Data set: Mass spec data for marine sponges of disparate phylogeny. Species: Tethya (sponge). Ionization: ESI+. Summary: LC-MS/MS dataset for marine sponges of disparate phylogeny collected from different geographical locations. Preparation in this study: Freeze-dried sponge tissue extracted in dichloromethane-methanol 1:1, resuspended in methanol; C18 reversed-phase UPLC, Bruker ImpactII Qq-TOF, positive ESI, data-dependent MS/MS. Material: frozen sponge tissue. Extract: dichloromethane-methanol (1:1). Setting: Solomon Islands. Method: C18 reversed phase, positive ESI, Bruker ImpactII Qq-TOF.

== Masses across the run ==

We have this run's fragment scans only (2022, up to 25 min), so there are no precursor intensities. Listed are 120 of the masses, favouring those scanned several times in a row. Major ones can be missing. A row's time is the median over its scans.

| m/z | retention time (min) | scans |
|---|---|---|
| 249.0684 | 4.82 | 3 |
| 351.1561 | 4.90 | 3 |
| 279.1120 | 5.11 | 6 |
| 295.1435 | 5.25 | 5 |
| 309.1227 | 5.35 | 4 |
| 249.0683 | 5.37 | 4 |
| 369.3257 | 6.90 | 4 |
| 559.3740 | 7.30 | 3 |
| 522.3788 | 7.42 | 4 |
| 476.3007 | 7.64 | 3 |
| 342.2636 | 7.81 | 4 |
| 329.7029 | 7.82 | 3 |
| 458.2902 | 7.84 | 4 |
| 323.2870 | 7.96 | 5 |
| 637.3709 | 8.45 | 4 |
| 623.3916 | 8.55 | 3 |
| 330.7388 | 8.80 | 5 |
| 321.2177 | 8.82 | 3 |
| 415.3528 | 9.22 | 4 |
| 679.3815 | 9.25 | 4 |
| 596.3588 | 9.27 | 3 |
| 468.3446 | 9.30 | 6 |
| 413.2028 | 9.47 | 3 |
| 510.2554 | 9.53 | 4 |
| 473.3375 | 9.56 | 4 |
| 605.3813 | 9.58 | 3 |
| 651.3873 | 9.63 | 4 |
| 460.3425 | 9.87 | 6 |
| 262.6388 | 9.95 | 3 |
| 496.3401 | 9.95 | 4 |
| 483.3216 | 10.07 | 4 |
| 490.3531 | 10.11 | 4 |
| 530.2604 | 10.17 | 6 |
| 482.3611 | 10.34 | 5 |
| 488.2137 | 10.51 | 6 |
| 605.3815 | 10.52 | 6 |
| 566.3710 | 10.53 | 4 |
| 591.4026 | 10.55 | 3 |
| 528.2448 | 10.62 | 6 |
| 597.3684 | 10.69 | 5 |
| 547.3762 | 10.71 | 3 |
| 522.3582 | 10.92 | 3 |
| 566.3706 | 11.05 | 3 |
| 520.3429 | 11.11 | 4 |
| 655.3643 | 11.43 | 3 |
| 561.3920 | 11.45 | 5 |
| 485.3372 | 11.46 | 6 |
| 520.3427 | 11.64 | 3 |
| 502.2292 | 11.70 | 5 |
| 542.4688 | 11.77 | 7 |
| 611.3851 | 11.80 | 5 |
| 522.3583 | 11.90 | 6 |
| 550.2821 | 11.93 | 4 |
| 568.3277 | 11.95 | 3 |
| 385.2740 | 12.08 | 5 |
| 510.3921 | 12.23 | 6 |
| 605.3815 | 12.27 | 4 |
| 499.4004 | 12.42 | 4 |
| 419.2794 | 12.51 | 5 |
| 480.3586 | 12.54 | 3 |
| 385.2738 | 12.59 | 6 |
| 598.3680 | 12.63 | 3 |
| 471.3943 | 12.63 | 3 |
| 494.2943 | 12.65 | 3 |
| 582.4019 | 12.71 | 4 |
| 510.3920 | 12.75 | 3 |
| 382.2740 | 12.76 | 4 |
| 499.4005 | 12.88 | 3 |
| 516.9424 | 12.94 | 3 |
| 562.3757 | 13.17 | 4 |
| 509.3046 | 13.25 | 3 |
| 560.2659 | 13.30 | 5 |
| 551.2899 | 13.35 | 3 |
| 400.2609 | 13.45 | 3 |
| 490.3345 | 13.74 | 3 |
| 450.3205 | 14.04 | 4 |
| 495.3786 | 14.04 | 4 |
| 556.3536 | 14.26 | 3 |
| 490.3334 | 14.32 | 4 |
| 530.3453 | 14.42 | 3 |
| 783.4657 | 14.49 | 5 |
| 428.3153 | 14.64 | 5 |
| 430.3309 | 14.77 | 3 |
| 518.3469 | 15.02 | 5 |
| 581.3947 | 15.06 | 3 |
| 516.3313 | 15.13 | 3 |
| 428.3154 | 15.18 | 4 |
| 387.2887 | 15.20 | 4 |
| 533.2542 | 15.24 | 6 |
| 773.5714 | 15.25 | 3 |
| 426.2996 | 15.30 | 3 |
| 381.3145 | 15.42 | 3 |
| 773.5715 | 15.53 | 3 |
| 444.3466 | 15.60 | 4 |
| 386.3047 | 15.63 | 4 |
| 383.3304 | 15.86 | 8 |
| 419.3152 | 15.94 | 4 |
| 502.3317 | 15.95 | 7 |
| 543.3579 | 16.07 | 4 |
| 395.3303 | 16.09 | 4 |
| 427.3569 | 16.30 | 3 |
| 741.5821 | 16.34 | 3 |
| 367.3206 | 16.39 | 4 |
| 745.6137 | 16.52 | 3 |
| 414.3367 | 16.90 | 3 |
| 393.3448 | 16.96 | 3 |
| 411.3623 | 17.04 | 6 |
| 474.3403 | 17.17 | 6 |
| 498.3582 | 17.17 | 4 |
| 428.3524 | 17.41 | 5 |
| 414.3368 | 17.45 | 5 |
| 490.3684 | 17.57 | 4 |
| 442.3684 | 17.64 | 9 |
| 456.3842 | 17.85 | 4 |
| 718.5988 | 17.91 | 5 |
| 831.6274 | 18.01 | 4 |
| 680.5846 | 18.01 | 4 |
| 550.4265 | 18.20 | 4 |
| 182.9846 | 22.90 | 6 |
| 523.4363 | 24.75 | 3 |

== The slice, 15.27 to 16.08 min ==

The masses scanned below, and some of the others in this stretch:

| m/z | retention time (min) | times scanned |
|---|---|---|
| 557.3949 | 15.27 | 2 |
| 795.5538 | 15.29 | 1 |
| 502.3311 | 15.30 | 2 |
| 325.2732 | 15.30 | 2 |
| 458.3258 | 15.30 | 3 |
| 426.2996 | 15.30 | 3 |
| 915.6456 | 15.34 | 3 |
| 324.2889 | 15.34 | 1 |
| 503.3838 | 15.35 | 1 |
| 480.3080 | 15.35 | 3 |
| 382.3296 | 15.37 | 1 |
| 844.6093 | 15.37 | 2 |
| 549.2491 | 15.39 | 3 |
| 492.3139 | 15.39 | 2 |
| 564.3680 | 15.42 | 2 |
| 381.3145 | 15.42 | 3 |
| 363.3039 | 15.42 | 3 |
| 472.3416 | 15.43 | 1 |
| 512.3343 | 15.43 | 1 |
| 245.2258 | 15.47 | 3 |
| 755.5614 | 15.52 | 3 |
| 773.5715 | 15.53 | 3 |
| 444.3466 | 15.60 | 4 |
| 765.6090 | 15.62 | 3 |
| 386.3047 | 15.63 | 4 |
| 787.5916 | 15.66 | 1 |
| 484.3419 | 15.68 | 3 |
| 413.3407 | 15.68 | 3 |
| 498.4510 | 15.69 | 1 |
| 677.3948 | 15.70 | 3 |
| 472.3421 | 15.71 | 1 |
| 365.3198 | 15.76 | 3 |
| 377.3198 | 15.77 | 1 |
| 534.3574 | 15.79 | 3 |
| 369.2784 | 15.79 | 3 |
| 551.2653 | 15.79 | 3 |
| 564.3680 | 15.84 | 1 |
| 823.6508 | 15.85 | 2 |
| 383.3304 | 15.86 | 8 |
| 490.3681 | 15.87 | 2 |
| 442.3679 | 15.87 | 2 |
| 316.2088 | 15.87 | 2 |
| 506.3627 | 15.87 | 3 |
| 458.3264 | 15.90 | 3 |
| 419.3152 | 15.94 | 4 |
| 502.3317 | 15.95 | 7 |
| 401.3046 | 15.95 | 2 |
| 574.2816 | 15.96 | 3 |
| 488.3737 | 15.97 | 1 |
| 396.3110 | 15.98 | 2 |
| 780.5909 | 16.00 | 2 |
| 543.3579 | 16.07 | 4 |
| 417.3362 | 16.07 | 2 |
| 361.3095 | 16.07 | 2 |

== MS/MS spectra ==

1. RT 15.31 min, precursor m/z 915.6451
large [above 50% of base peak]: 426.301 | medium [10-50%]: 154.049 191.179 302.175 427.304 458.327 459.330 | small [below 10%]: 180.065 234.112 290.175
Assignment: Composition C56H87N2O8+; not identified further. Confidence 0.94.
Peak formulas, by exact mass:
- 154.049 C7H8NO3+
- 180.065 C9H10NO3+
- 191.179 C14H23+
- 234.112 C13H16NO3+
- 290.175 C17H24NO3+
- 302.175 C18H24NO3+
- 426.301 C27H40NO3+
- 458.327 C28H44NO4+

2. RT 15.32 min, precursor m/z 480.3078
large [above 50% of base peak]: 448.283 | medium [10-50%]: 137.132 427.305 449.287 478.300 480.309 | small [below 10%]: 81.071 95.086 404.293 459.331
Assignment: Likely formula C28H43NO4 ([M+Na]+, ion C28H43NNaO4+). Another ion of the same compound would help confirm this. Confidence 0.80.
Peak formulas, by exact mass:
- 95.086 C7H11+
- 448.283 C27H39NNaO3+ (loss of CH4O)
- 480.309 C28H43NNaO4+ (precursor)

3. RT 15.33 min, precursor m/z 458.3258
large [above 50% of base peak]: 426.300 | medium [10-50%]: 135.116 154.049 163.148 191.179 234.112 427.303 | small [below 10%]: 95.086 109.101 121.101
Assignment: Likely formula C28H43NO4 ([M+H]+, ion C28H44NO4+). Confidence 0.85.
Peak formulas, by exact mass:
- 95.086 C7H11+
- 109.101 C8H13+
- 154.049 C7H8NO3+
- 163.148 C12H19+
- 191.179 C14H23+
- 234.112 C13H16NO3+
- 426.300 C27H40NO3+ (loss of CH4O)

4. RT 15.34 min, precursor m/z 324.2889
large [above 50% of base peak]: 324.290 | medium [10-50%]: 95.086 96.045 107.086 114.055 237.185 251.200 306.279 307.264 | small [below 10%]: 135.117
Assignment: Likely formula C20H37NO2 ([M+H]+, ion C20H38NO2+). Confidence 0.86.
Peak formulas, by exact mass:
- 95.086 C7H11+
- 96.045 C5H6NO+
- 107.086 C8H11+
- 114.055 C5H8NO2+
- 237.185 C15H25O2+ (loss of C5H13N)
- 251.200 C16H27O2+ (loss of C4H11N)
- 306.279 C20H36NO+ (loss of H2O)
- 307.264 C20H35O2+ (loss of NH3)
- 324.290 C20H38NO2+ (precursor)

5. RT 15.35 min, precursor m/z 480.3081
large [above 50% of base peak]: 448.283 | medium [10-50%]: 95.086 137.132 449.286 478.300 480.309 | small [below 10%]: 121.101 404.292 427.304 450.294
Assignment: Likely formula C28H43NO4 ([M+Na]+, ion C28H43NNaO4+). Another ion of the same compound would help confirm this. Confidence 0.80.
Peak formulas, by exact mass:
- 95.086 C7H11+
- 448.283 C27H39NNaO3+ (loss of CH4O)
- 450.294 C27H41NNaO3+ (loss of CH2O)
- 480.309 C28H43NNaO4+ (precursor)

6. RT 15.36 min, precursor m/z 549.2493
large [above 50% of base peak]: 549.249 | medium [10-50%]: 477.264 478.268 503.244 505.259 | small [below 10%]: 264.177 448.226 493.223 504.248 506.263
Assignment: Likely formula C33H32N4O4 ([M+H]+, ion C33H33N4O4+). Confidence 0.86. Likely class: Tetrapyrroles and derivatives.
Peak formulas, by exact mass:
- 477.264 C31H33N4O+ (loss of C2O3)
- 493.223 C30H29N4O3+ (loss of C3H4O)
- 503.244 C32H31N4O2+ (loss of CH2O2)
- 505.259 C32H33N4O2+ (loss of CO2)
- 549.249 C33H33N4O4+ (precursor)
Candidates for C33H32N4O4 [M+H]+, with the chance of each:
- C=Cc1c(C)c2cc3nc4c5c6nc(cc7[nH]c(cc1[nH]2)c(C)c7CC)C(C)=C6C(=O)OC5(O)C(=O)CCC4C3C (0.35)
- C=CC1=C(C)c2cc3[nH]c(c4c5[nH]c(cc6nc(cc1n2)C(C)=C6CC)c(C)c5C(=O)OC4=O)C(CCC=O)C3C (in silico) (0.04)
- not listed (0.61)

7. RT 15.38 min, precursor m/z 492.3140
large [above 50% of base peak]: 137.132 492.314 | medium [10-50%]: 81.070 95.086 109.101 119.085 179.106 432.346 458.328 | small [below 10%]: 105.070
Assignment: Best ion formula, uncertain: C28H46NO4S+. Confidence 0.63.
Peak formulas, by exact mass:
- 81.070 C6H9+
- 95.086 C7H11+
- 105.070 C8H9+
- 109.101 C8H13+
- 119.085 C9H11+
- 179.106 C11H15O2+
- 432.346 C27H46NO3+ (loss of COS)
- 458.328 C28H44NO4+ (loss of H2S)
- 492.314 C28H46NO4S+ (precursor)

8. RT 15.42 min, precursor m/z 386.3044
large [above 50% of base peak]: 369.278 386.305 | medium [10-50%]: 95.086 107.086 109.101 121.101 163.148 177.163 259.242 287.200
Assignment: Best ion formula, uncertain: C25H40NO2+. Confidence 0.89.
Peak formulas, by exact mass:
- 95.086 C7H11+
- 107.086 C8H11+
- 109.101 C8H13+
- 163.148 C12H19+
- 177.163 C13H21+
- 259.242 C19H31+
- 287.200 C19H27O2+ (loss of C6H13N)
- 369.278 C25H37O2+ (loss of NH3)
- 386.305 C25H40NO2+ (precursor)

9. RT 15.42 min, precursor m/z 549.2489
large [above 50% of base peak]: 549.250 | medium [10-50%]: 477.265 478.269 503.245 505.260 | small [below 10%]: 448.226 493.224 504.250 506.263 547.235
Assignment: Likely formula C33H32N4O4 ([M+H]+, ion C33H33N4O4+). Confidence 0.80. Likely class: Tetrapyrroles and derivatives.
Peak formulas, by exact mass:
- 477.265 C31H33N4O+ (loss of C2O3)
- 493.224 C30H29N4O3+ (loss of C3H4O)
- 503.245 C32H31N4O2+ (loss of CH2O2)
- 505.260 C32H33N4O2+ (loss of CO2)
- 549.250 C33H33N4O4+ (precursor)
Candidates for C33H32N4O4 [M+H]+, with the chance of each:
- C=Cc1c(C)c2cc3nc4c5c6nc(cc7[nH]c(cc1[nH]2)c(C)c7CC)C(C)=C6C(=O)OC5(O)C(=O)CCC4C3C (0.10)
- C=CC1=C(C)c2cc3[nH]c(c4c5[nH]c(cc6nc(cc1n2)C(C)=C6CC)c(C)c5C(=O)OC4=O)C(CCC=O)C3C (in silico) (0.09)
- not listed (0.81)

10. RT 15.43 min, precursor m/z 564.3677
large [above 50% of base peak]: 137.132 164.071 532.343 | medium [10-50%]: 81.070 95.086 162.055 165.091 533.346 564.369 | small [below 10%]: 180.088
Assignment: Neutral losses: CH4O to 532.343. Small ions: 95.086 C7H11+, 81.070 C6H9+. Ranked ion formulas (unconfirmed): C35H50NO5+ 0.37.

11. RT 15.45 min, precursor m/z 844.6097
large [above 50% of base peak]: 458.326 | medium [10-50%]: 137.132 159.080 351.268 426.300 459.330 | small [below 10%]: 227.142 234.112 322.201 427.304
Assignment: No annotation.

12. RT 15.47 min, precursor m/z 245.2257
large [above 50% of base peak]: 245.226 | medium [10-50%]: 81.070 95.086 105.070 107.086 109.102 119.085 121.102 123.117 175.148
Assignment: Composition C18H29+; not identified further. Confidence 1.00.
Peak formulas, by exact mass:
- 81.070 C6H9+
- 95.086 C7H11+
- 105.070 C8H9+
- 107.086 C8H11+
- 109.102 C8H13+
- 119.085 C9H11+
- 175.148 C13H19+ (loss of C5H10)
- 245.226 C18H29+ (precursor)

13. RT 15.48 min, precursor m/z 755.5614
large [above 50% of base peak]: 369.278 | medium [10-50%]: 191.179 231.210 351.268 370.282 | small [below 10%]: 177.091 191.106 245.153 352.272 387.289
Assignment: Best ion formula, uncertain: C50H75O5+. Another ion of the same compound would help confirm this. Confidence 0.65.
Peak formulas, by exact mass:
- 177.091 C11H13O2+
- 191.106 C12H15O2+
- 191.179 C14H23+
- 231.210 C17H27+
- 245.153 C16H21O2+
- 351.268 C25H35O+
- 369.278 C25H37O2+
- 387.289 C25H39O3+

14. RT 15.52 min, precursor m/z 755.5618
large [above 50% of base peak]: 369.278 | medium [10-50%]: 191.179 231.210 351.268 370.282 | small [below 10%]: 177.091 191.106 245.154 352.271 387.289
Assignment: Best ion formula, uncertain: C50H75O5+. Another ion of the same compound would help confirm this. Confidence 0.73.
Peak formulas, by exact mass:
- 177.091 C11H13O2+
- 191.106 C12H15O2+
- 191.179 C14H23+
- 231.210 C17H27+
- 245.154 C16H21O2+
- 351.268 C25H35O+
- 369.278 C25H37O2+
- 387.289 C25H39O3+

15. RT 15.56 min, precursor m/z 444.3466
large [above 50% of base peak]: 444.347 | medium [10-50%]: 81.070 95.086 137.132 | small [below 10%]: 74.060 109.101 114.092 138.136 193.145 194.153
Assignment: Likely formula C28H45NO3 ([M+H]+, ion C28H46NO3+). Confidence 0.94.
Peak formulas, by exact mass:
- 74.060 C3H8NO+
- 81.070 C6H9+
- 95.086 C7H11+
- 109.101 C8H13+
- 114.092 C6H12NO+
- 194.153 C12H20NO+
- 444.347 C28H46NO3+ (precursor)

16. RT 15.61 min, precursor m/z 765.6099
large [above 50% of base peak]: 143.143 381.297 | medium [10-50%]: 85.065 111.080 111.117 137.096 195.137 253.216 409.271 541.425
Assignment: Small ions: 111.117 C8H15+.

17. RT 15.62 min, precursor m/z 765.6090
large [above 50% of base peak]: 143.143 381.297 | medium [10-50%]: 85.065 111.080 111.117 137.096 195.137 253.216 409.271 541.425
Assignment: Small ions: 111.117 C8H15+.

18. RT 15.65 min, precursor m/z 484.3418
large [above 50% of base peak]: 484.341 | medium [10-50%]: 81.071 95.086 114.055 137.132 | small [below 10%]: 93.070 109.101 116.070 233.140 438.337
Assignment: Likely formula C30H45NO4 ([M+H]+, ion C30H46NO4+). Confidence 0.86. Likely class: Prenol lipids.
Peak formulas, by exact mass:
- 81.071 C6H9+
- 93.070 C7H9+
- 95.086 C7H11+
- 109.101 C8H13+
- 114.055 C5H8NO2+
- 116.070 C5H10NO2+
- 438.337 C29H44NO2+ (loss of CH2O2)
- 484.341 C30H46NO4+ (precursor)

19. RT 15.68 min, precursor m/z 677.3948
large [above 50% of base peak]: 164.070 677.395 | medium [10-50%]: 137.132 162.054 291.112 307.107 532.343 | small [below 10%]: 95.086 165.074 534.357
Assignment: Small ions: 95.086 C7H11+.

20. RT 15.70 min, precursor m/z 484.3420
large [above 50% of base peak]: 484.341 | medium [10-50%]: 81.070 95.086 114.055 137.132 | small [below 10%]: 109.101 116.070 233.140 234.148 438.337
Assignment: Likely formula C30H45NO4 ([M+H]+, ion C30H46NO4+). Confidence 0.86. Likely class: Prenol lipids.
Peak formulas, by exact mass:
- 81.070 C6H9+
- 95.086 C7H11+
- 109.101 C8H13+
- 114.055 C5H8NO2+
- 116.070 C5H10NO2+
- 234.148 C14H20NO2+
- 438.337 C29H44NO2+ (loss of CH2O2)
- 484.341 C30H46NO4+ (precursor)

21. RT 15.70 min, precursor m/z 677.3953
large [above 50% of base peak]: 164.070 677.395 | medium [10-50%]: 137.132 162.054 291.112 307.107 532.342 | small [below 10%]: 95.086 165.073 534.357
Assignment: Small ions: 95.086 C7H11+.

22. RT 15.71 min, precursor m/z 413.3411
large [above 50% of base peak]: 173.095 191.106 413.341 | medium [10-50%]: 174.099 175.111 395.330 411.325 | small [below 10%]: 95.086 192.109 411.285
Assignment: Likely formula C28H44O2 ([M+H]+, ion C28H45O2+). Confidence 0.98. Likely class: Steroids and steroid derivatives.
Peak formulas, by exact mass:
- 95.086 C7H11+
- 173.095 C12H13O+
- 175.111 C12H15O+
- 191.106 C12H15O2+
- 395.330 C28H43O+ (loss of H2O)
- 413.341 C28H45O2+ (precursor)
Candidates for C28H44O2 [M+H]+, with the chance of each:
- CC(C)C(C)CCC(C)C1CCC2C3=C(CCC21C)C1(C)CCC(O)CC1=CC3=O (in silico) (0.20)
- not listed (0.80)

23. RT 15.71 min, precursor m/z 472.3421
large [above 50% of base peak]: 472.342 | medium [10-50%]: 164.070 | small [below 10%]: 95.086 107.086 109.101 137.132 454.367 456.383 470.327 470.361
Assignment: Best ion formula, uncertain: C29H46NO4+. Confidence 0.68.
Peak formulas, by exact mass:
- 95.086 C7H11+
- 107.086 C8H11+
- 109.101 C8H13+
- 164.070 C9H10NO2+
- 472.342 C29H46NO4+ (precursor)

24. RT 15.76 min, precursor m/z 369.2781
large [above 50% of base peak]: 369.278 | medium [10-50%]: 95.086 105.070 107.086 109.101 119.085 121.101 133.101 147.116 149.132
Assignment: Composition C25H37O2+; not identified further. Confidence 1.00. Likely class: Prenol lipids.
Peak formulas, by exact mass:
- 95.086 C7H11+
- 105.070 C8H9+
- 107.086 C8H11+
- 109.101 C8H13+
- 119.085 C9H11+
- 147.116 C11H15+
- 149.132 C11H17+
- 369.278 C25H37O2+ (precursor)

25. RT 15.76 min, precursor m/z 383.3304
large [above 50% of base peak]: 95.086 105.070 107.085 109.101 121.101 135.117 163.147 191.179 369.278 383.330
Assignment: Composition C27H43O+; not identified further. Confidence 0.99.
Peak formulas, by exact mass:
- 95.086 C7H11+
- 105.070 C8H9+
- 107.085 C8H11+
- 109.101 C8H13+
- 163.147 C12H19+
- 191.179 C14H23+
- 383.330 C27H43O+ (precursor)

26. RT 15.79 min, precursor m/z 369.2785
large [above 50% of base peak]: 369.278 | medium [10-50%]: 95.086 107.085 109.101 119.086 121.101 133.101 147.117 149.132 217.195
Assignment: Composition C25H37O2+; not identified further. Confidence 1.00. Likely class: Prenol lipids.
Peak formulas, by exact mass:
- 95.086 C7H11+
- 107.085 C8H11+
- 109.101 C8H13+
- 119.086 C9H11+
- 147.117 C11H15+
- 149.132 C11H17+
- 217.195 C16H25+
- 369.278 C25H37O2+ (precursor)

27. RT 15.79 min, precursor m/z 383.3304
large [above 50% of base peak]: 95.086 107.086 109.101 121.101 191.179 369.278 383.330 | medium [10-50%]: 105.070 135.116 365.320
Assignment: Composition C27H43O+; not identified further. Confidence 1.00.
Peak formulas, by exact mass:
- 95.086 C7H11+
- 105.070 C8H9+
- 107.086 C8H11+
- 109.101 C8H13+
- 191.179 C14H23+
- 365.320 C27H41+ (loss of H2O)
- 383.330 C27H43O+ (precursor)
Candidates, with the chance of each:
- alfacalcidol, C=C1C(=CC=C2CCCC3(C)C2CCC3C(C)CCCC(C)C)CC(O)CC1O as [M+H-H2O]+ (0.38)
- 7-dehydrodesmosterol, CC(C)=CCCC(C)C1CCC2C3=CC=C4CC(O)CCC4(C)C3CCC21C as [M+H]+ (0.06)
- not listed (0.56)

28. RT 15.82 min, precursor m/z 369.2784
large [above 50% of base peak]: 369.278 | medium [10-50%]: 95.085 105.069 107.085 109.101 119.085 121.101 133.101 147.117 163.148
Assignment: Composition C25H37O2+; not identified further. Confidence 1.00. Likely class: Prenol lipids.
Peak formulas, by exact mass:
- 95.085 C7H11+
- 105.069 C8H9+
- 107.085 C8H11+
- 109.101 C8H13+
- 119.085 C9H11+
- 147.117 C11H15+
- 163.148 C12H19+
- 369.278 C25H37O2+ (precursor)

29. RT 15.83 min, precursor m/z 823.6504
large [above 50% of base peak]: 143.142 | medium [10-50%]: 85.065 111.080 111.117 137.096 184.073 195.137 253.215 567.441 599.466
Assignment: Small ions: 111.117 C8H15+.

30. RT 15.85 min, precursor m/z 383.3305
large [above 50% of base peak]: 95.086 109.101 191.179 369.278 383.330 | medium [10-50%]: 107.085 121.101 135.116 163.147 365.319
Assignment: Composition C27H43O+; not identified further. Confidence 1.00.
Peak formulas, by exact mass:
- 95.086 C7H11+
- 107.085 C8H11+
- 109.101 C8H13+
- 163.147 C12H19+
- 191.179 C14H23+
- 365.319 C27H41+ (loss of H2O)
- 383.330 C27H43O+ (precursor)
Candidates for C27H44O2 [M+H-H2O]+, with the chance of each:
- alfacalcidol, C=C1C(=CC=C2CCCC3(C)C2CCC3C(C)CCCC(C)C)CC(O)CC1O (0.20)
- Calcidiol, C=C1CCC(O)CC1=CC=C1CCCC2(C)C1CCC2C(C)CCCC(C)(C)O (0.13)
- C=C(CCC(C)C1CCC2C3CC=C4CC(O)CCC4(O)C3CCC12C)C(C)C (0.03)
- CCC1(C)CCCC2(C)C1CCC1(C)C2CC(O)C2(C)C3COC(C)C3=CCC12 (in silico) (0.03)
- not listed (0.61)

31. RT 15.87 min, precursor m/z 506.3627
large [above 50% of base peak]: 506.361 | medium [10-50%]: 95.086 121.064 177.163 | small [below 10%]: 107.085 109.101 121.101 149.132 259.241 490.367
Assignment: Best ion formula, uncertain: C33H48NO3+. Confidence 0.52.
Peak formulas, by exact mass:
- 95.086 C7H11+
- 107.085 C8H11+
- 109.101 C8H13+
- 121.064 C8H9O+
- 149.132 C11H17+
- 177.163 C13H21+
- 259.241 C19H31+
- 506.361 C33H48NO3+ (precursor)

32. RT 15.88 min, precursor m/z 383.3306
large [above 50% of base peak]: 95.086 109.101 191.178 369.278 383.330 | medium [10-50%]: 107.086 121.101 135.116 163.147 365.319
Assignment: Composition C27H43O+; not identified further. Confidence 1.00.
Peak formulas, by exact mass:
- 95.086 C7H11+
- 107.086 C8H11+
- 109.101 C8H13+
- 163.147 C12H19+
- 191.178 C14H23+
- 365.319 C27H41+ (loss of H2O)
- 383.330 C27H43O+ (precursor)

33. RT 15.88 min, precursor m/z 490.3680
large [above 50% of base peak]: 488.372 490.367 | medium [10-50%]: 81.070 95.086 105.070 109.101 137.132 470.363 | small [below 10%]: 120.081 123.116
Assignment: Neutral losses: HF to 470.363. Small ions: 120.081 C8H10N+, 109.101 C8H13+, 105.070 C8H9+, 95.086 C7H11+, 81.070 C6H9+. Commonly read as 120.081 (phenylalanine immonium), though other structures fit.

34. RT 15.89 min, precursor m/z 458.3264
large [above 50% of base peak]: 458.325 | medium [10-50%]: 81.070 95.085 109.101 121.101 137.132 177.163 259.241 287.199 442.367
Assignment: Composition C28H44NO4+; not identified further. Confidence 0.97. Likely class: Prenol lipids.
Peak formulas, by exact mass:
- 81.070 C6H9+
- 95.085 C7H11+
- 109.101 C8H13+
- 177.163 C13H21+
- 259.241 C19H31+
- 287.199 C19H27O2+
- 458.325 C28H44NO4+ (precursor)

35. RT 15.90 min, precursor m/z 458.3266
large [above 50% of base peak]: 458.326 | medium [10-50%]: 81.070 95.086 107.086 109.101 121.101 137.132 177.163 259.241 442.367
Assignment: Composition C28H44NO4+; not identified further. Confidence 0.97. Likely class: Prenol lipids.
Peak formulas, by exact mass:
- 81.070 C6H9+
- 95.086 C7H11+
- 107.086 C8H11+
- 109.101 C8H13+
- 177.163 C13H21+
- 259.241 C19H31+
- 458.326 C28H44NO4+ (precursor)

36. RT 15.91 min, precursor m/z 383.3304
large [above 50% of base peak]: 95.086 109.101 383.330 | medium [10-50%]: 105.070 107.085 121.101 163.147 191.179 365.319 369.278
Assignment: Composition C27H43O+; not identified further. Confidence 1.00. Likely class: Steroids and steroid derivatives.
Peak formulas, by exact mass:
- 95.086 C7H11+
- 105.070 C8H9+
- 107.085 C8H11+
- 109.101 C8H13+
- 163.147 C12H19+
- 191.179 C14H23+
- 365.319 C27H41+ (loss of H2O)
- 383.330 C27H43O+ (precursor)

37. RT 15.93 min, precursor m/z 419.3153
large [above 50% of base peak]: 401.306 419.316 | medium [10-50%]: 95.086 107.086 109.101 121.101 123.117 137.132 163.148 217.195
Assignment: Composition C26H43O4+; not identified further. Confidence 0.99.
Peak formulas, by exact mass:
- 95.086 C7H11+
- 107.086 C8H11+
- 109.101 C8H13+
- 163.148 C12H19+
- 217.195 C16H25+
- 401.306 C26H41O3+ (loss of H2O)
- 419.316 C26H43O4+ (precursor)

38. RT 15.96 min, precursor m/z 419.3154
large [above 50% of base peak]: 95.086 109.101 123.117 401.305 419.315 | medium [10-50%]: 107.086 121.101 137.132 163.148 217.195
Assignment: Composition C26H43O4+; not identified further. Confidence 0.98.
Peak formulas, by exact mass:
- 95.086 C7H11+
- 107.086 C8H11+
- 109.101 C8H13+
- 163.148 C12H19+
- 217.195 C16H25+
- 401.305 C26H41O3+ (loss of H2O)
- 419.315 C26H43O4+ (precursor)

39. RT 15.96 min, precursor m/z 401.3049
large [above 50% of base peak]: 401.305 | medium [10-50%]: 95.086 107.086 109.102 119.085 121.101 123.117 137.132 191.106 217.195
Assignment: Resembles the [M+H-2H2O]+ spectrum of Obeticholic acid (CCC1C(O)C2C3CCC(C(C)CCC(=O)O)C3(C)CCC2C2(C)CCC(O)CC12, m/z 385.3101); the precursor differs by +O. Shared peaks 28, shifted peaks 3. Ion formula C26H41O3+. The link is tentative.
Peak formulas, by exact mass:
- 95.086 C7H11+
- 107.086 C8H11+
- 109.102 C8H13+
- 119.085 C9H11+
- 191.106 C12H15O2+
- 401.305 C26H41O3+ (precursor)

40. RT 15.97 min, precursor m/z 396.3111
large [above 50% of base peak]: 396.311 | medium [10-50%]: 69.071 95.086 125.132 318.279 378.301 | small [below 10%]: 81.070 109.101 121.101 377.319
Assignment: Best ion formula, uncertain: C23H42NO4+. Confidence 0.82.
Peak formulas, by exact mass:
- 69.071 C5H9+
- 81.070 C6H9+
- 95.086 C7H11+
- 109.101 C8H13+
- 125.132 C9H17+
- 318.279 C21H36NO+ (loss of C2H6O3)
- 378.301 C23H40NO3+ (loss of H2O)
- 396.311 C23H42NO4+ (precursor)

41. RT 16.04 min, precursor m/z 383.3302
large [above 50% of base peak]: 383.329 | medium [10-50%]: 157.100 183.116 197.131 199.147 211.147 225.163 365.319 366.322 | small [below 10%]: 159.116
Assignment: Composition C27H43O+; not identified further. Confidence 1.00. Likely class: Steroids and steroid derivatives.
Peak formulas, by exact mass:
- 157.100 C12H13+
- 159.116 C12H15+
- 183.116 C14H15+
- 197.131 C15H17+
- 199.147 C15H19+
- 211.147 C16H19+
- 225.163 C17H21+
- 365.319 C27H41+ (loss of H2O)
- 383.329 C27H43O+ (precursor)
Candidates, with the chance of each:
- CC(C)CCCC(C)C1CC=C2C3=C(CCC21C)C1(C)CCC(O)CC1=CC3 as [M+H]+ (0.08)
- CC(C)CCCC(C)C1CCC2C3C(O)C=C4CC(O)CCC4(C)C3CC(O)C12C as [M+H-2H2O]+ (0.06)
- not listed (0.86)

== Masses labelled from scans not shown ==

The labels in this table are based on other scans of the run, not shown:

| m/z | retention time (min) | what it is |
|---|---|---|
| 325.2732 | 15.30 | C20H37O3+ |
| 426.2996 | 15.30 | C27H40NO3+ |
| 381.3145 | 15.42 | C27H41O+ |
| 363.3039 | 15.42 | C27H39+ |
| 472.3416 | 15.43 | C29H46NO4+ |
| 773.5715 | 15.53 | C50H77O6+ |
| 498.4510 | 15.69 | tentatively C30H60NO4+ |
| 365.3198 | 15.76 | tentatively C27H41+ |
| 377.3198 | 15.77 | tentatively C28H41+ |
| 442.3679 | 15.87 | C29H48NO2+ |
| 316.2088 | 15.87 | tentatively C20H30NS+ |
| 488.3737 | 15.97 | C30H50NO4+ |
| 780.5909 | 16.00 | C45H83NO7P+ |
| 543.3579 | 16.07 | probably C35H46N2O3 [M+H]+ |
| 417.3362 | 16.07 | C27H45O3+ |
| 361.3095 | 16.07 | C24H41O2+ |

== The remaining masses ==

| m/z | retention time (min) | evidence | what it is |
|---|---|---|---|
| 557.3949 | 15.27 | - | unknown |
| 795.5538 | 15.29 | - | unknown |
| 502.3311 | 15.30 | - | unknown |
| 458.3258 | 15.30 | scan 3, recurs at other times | probably C28H43NO4 [M+H]+ (perhaps background, or a peak's tail) |
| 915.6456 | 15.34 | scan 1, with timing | probably [2M+H]+ of the molecule that gives 480.3080 (C28H43NO4) |
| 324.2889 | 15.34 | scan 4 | probably C20H37NO2 [M+H]+ |
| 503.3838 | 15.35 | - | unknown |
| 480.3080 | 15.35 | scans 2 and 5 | probably C28H43NO4 [M+Na]+ |
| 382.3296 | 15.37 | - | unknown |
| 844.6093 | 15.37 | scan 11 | unknown |
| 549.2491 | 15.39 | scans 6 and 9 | probably C33H32N4O4 [M+H]+ |
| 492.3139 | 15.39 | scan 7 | tentatively C28H46NO4S+ |
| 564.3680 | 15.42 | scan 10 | unknown |
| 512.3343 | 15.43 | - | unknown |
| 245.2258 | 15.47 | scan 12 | C18H29+ |
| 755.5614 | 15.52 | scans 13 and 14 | tentatively C50H75O5+ |
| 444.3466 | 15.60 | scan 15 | probably C28H45NO3 [M+H]+ |
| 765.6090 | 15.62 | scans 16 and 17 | unknown |
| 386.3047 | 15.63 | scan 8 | tentatively C25H40NO2+ |
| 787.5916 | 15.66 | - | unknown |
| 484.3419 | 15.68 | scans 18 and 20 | probably C30H45NO4 [M+H]+ |
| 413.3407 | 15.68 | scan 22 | probably C28H44O2 [M+H]+ |
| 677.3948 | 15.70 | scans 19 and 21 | unknown |
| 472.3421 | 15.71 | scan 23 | tentatively C29H46NO4+ |
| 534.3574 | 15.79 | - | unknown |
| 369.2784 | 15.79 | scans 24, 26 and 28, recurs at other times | C25H37O2+ (perhaps background, or a peak's tail) |
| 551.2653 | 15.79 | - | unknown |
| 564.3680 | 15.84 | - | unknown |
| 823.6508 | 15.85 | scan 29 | unknown |
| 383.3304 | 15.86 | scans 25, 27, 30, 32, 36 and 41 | C27H43O+ |
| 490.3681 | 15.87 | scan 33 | unknown |
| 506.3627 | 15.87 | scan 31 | tentatively C33H48NO3+ |
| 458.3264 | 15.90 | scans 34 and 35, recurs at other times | C28H44NO4+ (perhaps background, or a peak's tail) |
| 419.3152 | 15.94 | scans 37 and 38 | C26H43O4+ |
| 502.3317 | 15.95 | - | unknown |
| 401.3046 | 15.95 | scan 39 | C26H41O3+ |
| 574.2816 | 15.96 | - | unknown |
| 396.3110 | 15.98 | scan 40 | tentatively C23H42NO4+ |

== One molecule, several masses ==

- At 15.35 min, 2 masses probably come from one molecule, C28H43NO4: 480.3080 [M+Na]+ and 915.6456 [2M+H]+.